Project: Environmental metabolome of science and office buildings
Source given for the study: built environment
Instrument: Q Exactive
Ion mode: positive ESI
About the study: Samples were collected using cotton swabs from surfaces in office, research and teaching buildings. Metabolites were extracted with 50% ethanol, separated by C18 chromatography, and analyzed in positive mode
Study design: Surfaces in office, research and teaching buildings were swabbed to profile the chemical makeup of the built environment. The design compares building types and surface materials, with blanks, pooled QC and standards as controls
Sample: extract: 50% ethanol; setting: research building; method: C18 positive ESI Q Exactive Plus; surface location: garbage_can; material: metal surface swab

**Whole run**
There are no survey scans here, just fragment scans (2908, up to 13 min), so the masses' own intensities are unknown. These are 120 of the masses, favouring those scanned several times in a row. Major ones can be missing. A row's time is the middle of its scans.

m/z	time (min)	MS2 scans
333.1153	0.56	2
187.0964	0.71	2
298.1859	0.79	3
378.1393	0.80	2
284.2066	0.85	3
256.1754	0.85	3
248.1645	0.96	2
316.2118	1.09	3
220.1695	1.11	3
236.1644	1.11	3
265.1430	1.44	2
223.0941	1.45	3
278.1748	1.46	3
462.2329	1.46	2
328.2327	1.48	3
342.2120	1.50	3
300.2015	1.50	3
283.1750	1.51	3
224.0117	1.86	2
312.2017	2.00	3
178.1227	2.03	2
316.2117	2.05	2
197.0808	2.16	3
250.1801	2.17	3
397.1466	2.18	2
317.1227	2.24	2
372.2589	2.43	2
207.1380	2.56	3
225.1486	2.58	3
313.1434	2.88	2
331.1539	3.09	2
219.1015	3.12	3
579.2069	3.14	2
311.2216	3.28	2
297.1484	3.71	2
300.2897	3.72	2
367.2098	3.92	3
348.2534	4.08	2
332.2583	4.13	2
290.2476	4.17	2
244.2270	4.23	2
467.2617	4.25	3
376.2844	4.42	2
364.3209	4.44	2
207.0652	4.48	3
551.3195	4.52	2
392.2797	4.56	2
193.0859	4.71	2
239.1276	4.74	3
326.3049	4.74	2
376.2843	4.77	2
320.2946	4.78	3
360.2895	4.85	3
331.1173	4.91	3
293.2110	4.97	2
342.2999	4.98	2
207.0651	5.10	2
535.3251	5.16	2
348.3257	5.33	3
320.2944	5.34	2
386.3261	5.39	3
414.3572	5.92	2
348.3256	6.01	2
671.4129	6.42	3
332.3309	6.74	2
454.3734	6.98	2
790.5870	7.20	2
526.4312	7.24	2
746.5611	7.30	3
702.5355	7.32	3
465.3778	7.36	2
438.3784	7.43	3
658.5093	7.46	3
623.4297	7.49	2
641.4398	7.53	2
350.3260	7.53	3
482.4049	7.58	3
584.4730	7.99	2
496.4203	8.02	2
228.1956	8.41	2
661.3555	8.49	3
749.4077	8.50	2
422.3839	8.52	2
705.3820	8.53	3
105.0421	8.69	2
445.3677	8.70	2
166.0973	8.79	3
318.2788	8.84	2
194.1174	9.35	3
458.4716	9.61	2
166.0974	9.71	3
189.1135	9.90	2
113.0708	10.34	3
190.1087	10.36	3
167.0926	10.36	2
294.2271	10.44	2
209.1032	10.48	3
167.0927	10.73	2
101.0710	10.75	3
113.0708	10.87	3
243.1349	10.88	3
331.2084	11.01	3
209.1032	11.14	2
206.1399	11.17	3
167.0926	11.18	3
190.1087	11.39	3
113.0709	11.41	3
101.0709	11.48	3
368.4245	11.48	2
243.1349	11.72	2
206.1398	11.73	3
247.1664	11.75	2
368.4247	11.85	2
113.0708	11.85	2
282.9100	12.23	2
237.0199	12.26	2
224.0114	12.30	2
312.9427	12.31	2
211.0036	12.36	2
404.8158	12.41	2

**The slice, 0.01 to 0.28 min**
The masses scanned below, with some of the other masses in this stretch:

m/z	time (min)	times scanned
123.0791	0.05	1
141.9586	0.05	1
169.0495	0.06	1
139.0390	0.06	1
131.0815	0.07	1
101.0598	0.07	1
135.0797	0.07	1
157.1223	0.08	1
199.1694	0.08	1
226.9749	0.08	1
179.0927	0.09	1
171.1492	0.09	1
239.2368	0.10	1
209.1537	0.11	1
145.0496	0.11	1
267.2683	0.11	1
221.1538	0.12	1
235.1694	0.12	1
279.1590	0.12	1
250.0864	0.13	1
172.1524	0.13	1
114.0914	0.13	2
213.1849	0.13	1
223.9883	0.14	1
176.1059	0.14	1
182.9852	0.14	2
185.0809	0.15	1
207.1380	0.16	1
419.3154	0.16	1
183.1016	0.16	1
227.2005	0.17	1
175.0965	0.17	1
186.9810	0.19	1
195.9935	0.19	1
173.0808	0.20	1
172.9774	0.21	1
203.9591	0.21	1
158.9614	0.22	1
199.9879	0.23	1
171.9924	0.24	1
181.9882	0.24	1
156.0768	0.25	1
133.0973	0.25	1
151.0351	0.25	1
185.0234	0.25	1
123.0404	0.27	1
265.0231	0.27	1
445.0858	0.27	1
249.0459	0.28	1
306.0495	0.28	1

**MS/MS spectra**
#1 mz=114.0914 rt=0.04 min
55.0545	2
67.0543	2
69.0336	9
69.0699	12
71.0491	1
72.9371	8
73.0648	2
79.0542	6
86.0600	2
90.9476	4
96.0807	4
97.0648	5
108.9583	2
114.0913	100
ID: Likely formula C6H11NO ([M+H]+, ion C6H12NO+).
Structure candidates, most likely first:
  Caprolactam, OC1=NCCCCC1 as [M+H]+: 0.14
  1-imino-4-methylpentan-2-one, CC(C)CC(=O)C=N as [M+H]+: 0.04
  Aminocaproic acid, NCCCCCC(=O)O as [M+H-H2O]+: 0.03
  none of these: 0.79
Annotated peaks:
  m/z 55.0545 C4H7+ (C2H5NO lost)
  m/z 67.0543 C5H7+ (CH5NO lost)
  m/z 69.0336 C4H5O+ (C2H7N lost)
  m/z 69.0699 C5H9+ (CH3NO lost)
  m/z 71.0491 C4H7O+ (C2H5N lost)
  m/z 73.0648 C4H9O+ (C2H3N lost)
  m/z 79.0542 C6H7+ (H2O + NH3 lost)
  m/z 86.0600 C4H8NO+ (C2H4 lost)
  m/z 96.0807 C6H10N+ (H2O lost)
  m/z 97.0648 C6H9O+ (NH3 lost)
  m/z 114.0913 C6H12NO+ (precursor)

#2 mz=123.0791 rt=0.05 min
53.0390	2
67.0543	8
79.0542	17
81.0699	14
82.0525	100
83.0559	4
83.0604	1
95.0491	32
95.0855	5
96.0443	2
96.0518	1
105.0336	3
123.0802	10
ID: Composition C8H11O+; not identified further.

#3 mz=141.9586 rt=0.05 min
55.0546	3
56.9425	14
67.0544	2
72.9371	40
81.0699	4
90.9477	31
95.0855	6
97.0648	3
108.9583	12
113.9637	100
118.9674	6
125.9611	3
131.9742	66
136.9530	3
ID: Reads as inorganic or metal-containing ion.

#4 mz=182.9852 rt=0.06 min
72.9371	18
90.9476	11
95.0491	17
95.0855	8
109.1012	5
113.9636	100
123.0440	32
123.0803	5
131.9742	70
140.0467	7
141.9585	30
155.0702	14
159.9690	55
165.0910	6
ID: Probably not a sample metabolite as such: iron adduct ion, FeC5H7N2O2+.

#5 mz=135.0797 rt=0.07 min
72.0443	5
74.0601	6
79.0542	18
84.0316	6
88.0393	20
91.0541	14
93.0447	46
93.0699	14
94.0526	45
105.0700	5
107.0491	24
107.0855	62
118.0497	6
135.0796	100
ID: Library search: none. No formula scored well. Precursor loses CO to 107.0855, C2H4 to 107.0491, C2H2O to 93.0699. Low-mass fragments fit 107.0855 C8H11+, 107.0491 C7H7O+, 105.0700 C8H9+, 93.0699 C7H9+, 93.0447 C5H5N2+, 91.0541 C7H7+, 79.0542 C6H7+.

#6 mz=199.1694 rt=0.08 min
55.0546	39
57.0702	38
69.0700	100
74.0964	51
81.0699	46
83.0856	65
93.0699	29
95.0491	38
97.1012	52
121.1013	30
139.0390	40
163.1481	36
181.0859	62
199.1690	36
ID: Likely formula C12H22O2 ([M+H]+, ion C12H23O2+).
Annotated peaks:
  m/z 55.0546 C4H7+ (C8H16O2 lost)
  m/z 57.0702 C4H9+ (C8H14O2 lost)
  m/z 69.0700 C5H9+ (C7H14O2 lost)
  m/z 81.0699 C6H9+ (C6H14O2 lost)
  m/z 83.0856 C6H11+ (C6H12O2 lost)
  m/z 93.0699 C7H9+
  m/z 95.0491 C6H7O+
  m/z 97.1012 C7H13+ (C5H10O2 lost)
  m/z 121.1013 C9H13+
  m/z 163.1481 C12H19+ (2 H2O lost)
  m/z 199.1690 C12H23O2+ (precursor)

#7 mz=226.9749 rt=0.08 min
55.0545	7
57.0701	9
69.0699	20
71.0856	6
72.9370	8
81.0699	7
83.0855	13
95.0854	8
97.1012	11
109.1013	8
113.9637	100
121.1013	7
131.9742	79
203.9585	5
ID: Probably not a sample metabolite as such: iron adduct ion, FeC6H7N2O4+.

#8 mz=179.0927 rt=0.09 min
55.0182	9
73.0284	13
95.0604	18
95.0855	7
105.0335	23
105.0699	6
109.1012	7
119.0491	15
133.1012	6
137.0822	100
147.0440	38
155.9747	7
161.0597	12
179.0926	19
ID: Likely formula C8H10N4O ([M+H]+, ion C8H11N4O+). A better scan would help confirm this.
Annotated peaks:
  m/z 55.0182 C3H3O+ (C5H8N4 lost)
  m/z 95.0604 C5H7N2+ (C3H4N2O lost)
  m/z 137.0822 C6H9N4+ (C2H2O lost)
  m/z 179.0926 C8H11N4O+ (precursor)

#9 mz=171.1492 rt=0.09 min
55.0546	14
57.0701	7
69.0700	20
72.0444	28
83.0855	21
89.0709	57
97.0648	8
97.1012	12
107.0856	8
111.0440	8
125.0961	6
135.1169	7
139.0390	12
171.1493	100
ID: Likely formula C9H18N2O ([M+H]+, ion C9H19N2O+). A better scan would help confirm this.
Annotated peaks:
  m/z 55.0546 C4H7+ (C5H12N2O lost)
  m/z 57.0701 C4H9+ (C5H10N2O lost)
  m/z 69.0700 C5H9+ (C4H10N2O lost)
  m/z 72.0444 C3H6NO+ (C6H13N lost)
  m/z 83.0855 C6H11+ (C3H8N2O lost)
  m/z 89.0709 C3H9N2O+ (C6H10 lost)
  m/z 97.0648 C6H9O+ (C3H10N2 lost)
  m/z 97.1012 C7H13+ (C2H6N2O lost)
  m/z 107.0856 C8H11+
  m/z 125.0961 C8H13O+ (CH6N2 lost)
  m/z 171.1493 C9H19N2O+ (precursor)

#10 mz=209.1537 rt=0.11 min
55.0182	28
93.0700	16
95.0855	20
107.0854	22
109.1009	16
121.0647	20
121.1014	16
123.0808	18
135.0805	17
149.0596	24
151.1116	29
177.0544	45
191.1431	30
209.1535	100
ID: Likely formula C13H20O2 ([M+H]+, ion C13H21O2+).
Annotated peaks:
  m/z 55.0182 C3H3O+ (C10H18O lost)
  m/z 93.0700 C7H9+ (C6H12O2 lost)
  m/z 95.0855 C7H11+ (C6H10O2 lost)
  m/z 107.0854 C8H11+ (C5H10O2 lost)
  m/z 109.1009 C8H13+ (C5H8O2 lost)
  m/z 121.0647 C8H9O+ (C5H12O lost)
  m/z 121.1014 C9H13+ (C4H8O2 lost)
  m/z 123.0808 C8H11O+ (C5H10O lost)
  m/z 135.0805 C9H11O+ (C4H10O lost)
  m/z 151.1116 C10H15O+ (C3H6O lost)
  m/z 191.1431 C13H19O+ (H2O lost)
  m/z 209.1535 C13H21O2+ (precursor)

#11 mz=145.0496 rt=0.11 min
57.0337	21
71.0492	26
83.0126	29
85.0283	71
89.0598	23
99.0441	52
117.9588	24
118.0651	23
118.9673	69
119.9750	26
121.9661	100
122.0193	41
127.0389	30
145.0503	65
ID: Composition C6H9O4+; not identified further. May be an in-source fragment.

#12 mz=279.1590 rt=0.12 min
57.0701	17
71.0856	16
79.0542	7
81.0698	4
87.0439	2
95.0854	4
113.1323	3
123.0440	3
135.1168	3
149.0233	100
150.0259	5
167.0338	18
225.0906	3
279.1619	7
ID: [M+H]+ of C16H22O4; best candidate, uncertain: MEHP, CCCCC(CC)COC(=O)c1ccccc1C(=O)O. Class: Benzene and substituted derivatives.
Structure candidates for C16H22O4 [M+H]+, most likely first:
  MEHP, CCCCC(CC)COC(=O)c1ccccc1C(=O)O: 0.65
  Octyl hydrogen phthalate, CCCCCCCCOC(=O)c1ccccc1C(=O)O: 0.04
  none of these: 0.31
Annotated peaks:
  m/z 57.0701 C4H9+
  m/z 71.0856 C5H11+
  m/z 79.0542 C6H7+
  m/z 95.0854 C7H11+ (C9H12O4 lost)
  m/z 149.0233 C8H5O3+ (C8H18O lost)
  m/z 167.0338 C8H7O4+ (C8H16 lost)
  m/z 279.1619 C16H23O4+ (precursor)

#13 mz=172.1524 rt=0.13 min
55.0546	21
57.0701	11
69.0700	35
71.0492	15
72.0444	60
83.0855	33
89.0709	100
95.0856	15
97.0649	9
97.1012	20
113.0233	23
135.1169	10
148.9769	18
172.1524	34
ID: Likely formula C9H18N2O ([M+H]+, ion C9H19N2O+). The selected precursor is its M+1 isotope peak.

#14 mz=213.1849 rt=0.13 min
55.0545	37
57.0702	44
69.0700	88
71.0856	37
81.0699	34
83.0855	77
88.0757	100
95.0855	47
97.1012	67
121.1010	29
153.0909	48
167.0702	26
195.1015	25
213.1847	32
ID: Likely formula C13H24O2 ([M+H]+, ion C13H25O2+).
Annotated peaks:
  m/z 55.0545 C4H7+ (C9H18O2 lost)
  m/z 57.0702 C4H9+ (C9H16O2 lost)
  m/z 69.0700 C5H9+ (C8H16O2 lost)
  m/z 71.0856 C5H11+ (C8H14O2 lost)
  m/z 81.0699 C6H9+ (C7H16O2 lost)
  m/z 83.0855 C6H11+ (C7H14O2 lost)
  m/z 95.0855 C7H11+ (C6H14O2 lost)
  m/z 97.1012 C7H13+ (C6H12O2 lost)
  m/z 213.1847 C13H25O2+ (precursor)

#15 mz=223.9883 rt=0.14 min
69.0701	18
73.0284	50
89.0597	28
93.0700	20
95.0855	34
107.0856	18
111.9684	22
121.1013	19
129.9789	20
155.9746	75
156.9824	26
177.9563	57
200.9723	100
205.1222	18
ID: Reads as inorganic or metal-containing ion. A better scan would help confirm this.

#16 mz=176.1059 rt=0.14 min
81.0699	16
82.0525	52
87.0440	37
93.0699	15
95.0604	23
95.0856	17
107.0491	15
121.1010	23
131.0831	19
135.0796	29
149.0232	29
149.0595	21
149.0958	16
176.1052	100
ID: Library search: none. No formula scored well. Precursor loses HCN to 149.0958. Low-mass fragments fit 149.0958 C10H13O+, 121.1010 C9H13+, 107.0491 C7H7O+, 95.0856 C7H11+, 93.0699 C7H9+, 81.0699 C6H9+.

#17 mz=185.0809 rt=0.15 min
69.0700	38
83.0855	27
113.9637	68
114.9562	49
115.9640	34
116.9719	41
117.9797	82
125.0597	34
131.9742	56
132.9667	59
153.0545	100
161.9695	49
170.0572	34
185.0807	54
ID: Likely formula C9H12O4 ([M+H]+, ion C9H13O4+). Some main peaks are unassigned, so the spectrum may be mixed.

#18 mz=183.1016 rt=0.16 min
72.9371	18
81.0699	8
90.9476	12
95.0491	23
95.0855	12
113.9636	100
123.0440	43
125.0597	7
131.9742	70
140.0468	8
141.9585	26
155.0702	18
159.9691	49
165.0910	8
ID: Likely formula C10H14O3 ([M+H]+, ion C10H15O3+). Some main peaks are unassigned, so the spectrum may be mixed.

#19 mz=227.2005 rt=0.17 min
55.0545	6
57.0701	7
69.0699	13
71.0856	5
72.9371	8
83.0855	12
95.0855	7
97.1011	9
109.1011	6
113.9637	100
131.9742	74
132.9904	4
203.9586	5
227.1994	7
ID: Composition C14H27O2+; not identified further. A better scan would help confirm this. Some main peaks are unassigned, so the spectrum may be mixed.

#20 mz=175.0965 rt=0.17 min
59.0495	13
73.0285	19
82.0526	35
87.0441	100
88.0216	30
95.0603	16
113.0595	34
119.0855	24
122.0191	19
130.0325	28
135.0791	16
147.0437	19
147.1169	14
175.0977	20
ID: Ion formula probably C8H15O4+.

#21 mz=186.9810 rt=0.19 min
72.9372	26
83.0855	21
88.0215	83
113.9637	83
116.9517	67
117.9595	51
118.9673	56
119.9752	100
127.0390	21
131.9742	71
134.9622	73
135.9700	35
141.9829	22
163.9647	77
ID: Reads as inorganic or metal-containing ion. A better scan would help confirm this.

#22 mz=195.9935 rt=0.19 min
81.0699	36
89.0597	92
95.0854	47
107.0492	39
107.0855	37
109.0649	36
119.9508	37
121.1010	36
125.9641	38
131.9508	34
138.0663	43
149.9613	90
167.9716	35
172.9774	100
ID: Probably not a sample metabolite as such: iron adduct ion, FeC6H8N2O2+. A better scan would help confirm this.

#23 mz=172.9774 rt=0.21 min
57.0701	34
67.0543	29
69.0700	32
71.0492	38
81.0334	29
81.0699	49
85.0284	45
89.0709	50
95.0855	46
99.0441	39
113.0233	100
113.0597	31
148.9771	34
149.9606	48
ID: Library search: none. No formula scored well.

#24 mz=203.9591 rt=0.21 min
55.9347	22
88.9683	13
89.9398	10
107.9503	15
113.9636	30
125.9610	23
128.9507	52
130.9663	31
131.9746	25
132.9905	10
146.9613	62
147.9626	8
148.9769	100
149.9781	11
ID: Reads as inorganic or metal-containing ion.

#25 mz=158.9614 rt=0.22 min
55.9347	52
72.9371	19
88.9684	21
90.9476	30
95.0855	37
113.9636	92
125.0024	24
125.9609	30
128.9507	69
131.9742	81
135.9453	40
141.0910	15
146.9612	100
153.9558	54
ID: Reads as salt cluster ion.

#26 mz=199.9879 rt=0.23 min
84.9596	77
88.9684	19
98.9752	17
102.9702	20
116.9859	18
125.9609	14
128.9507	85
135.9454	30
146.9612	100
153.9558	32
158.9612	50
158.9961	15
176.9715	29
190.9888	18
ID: Reads as inorganic or metal-containing ion.

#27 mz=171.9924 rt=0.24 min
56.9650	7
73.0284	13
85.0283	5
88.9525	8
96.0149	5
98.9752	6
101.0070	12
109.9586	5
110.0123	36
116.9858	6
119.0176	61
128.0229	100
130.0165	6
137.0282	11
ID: Reads as inorganic or metal-containing ion. A better scan would help confirm this.

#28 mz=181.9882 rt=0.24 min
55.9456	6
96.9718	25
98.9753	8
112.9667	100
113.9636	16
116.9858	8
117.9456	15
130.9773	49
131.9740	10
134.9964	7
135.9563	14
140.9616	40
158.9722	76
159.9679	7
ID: Reads as inorganic or metal-containing ion. A better scan would help confirm this.

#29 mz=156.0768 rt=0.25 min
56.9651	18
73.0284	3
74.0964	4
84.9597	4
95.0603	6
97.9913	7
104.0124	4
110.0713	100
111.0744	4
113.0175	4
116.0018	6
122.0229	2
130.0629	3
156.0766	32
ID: [M+H]+ of C6H9N3O2; best candidate, uncertain: histidine, NC(Cc1c[nH]cn1)C(=O)O. A better scan would help confirm this.
Structure candidates for C6H9N3O2 [M+H]+, most likely first:
  histidine, NC(Cc1c[nH]cn1)C(=O)O: 0.54
  none of these: 0.46
Annotated peaks:
  m/z 95.0603 C5H7N2+ (CH3NO2 lost)
  m/z 110.0713 C5H8N3+ (CH2O2 lost)
  m/z 156.0766 C6H10N3O2+ (precursor)

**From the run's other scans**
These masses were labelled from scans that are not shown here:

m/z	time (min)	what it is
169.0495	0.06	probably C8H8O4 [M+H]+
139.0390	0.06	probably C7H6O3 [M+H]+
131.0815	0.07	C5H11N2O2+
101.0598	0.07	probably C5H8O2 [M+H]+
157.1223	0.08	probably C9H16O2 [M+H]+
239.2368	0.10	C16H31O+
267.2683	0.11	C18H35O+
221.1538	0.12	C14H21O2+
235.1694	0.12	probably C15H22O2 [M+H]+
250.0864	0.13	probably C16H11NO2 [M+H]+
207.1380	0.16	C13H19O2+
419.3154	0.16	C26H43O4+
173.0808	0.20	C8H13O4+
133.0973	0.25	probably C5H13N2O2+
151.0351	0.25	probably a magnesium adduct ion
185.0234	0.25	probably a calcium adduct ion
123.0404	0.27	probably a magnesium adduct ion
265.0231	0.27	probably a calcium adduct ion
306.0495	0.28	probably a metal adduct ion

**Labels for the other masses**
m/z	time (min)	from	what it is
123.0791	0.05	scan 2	probably C8H11O+
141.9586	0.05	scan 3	probably an inorganic or metal-containing ion
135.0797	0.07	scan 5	unknown
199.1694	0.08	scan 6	probably C12H22O2 [M+H]+
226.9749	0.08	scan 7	probably an iron adduct ion
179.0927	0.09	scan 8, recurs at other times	probably C8H10N4O [M+H]+ (perhaps background, or a peak's tail)
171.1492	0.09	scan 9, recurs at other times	probably C9H18N2O [M+H]+ (perhaps background, or a peak's tail)
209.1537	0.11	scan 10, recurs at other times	probably C13H20O2 [M+H]+ (perhaps background, or a peak's tail)
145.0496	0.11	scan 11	probably C6H9O4+
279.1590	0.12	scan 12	tentatively MEHP, C16H22O4 [M+H]+, usually a lab contaminant
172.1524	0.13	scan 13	perhaps an isotope peak of C9H19N2O+
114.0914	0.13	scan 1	probably C6H11NO [M+H]+
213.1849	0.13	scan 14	probably C13H24O2 [M+H]+
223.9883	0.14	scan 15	probably an inorganic or metal-containing ion
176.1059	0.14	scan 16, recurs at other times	unknown (perhaps background, or a peak's tail)
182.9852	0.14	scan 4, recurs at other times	probably an iron adduct ion (perhaps background, or a peak's tail)
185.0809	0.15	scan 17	probably C9H12O4 [M+H]+ (the spectrum may be mixed)
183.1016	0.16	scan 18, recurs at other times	probably C10H14O3 [M+H]+ (the spectrum may be mixed) (perhaps background, or a peak's tail)
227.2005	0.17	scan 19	probably C14H27O2+ (the spectrum may be mixed)
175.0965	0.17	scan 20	tentatively C8H15O4+
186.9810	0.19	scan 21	probably an inorganic or metal-containing ion
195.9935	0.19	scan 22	probably an iron adduct ion
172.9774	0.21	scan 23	unknown
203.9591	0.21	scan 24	probably an inorganic or metal-containing ion
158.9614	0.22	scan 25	probably a salt cluster ion
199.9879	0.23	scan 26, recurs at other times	probably an inorganic or metal-containing ion (perhaps background, or a peak's tail)
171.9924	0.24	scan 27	probably an inorganic or metal-containing ion
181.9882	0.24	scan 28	probably an inorganic or metal-containing ion
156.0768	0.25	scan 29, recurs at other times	tentatively histidine, C6H9N3O2 [M+H]+ (perhaps background, or a peak's tail)
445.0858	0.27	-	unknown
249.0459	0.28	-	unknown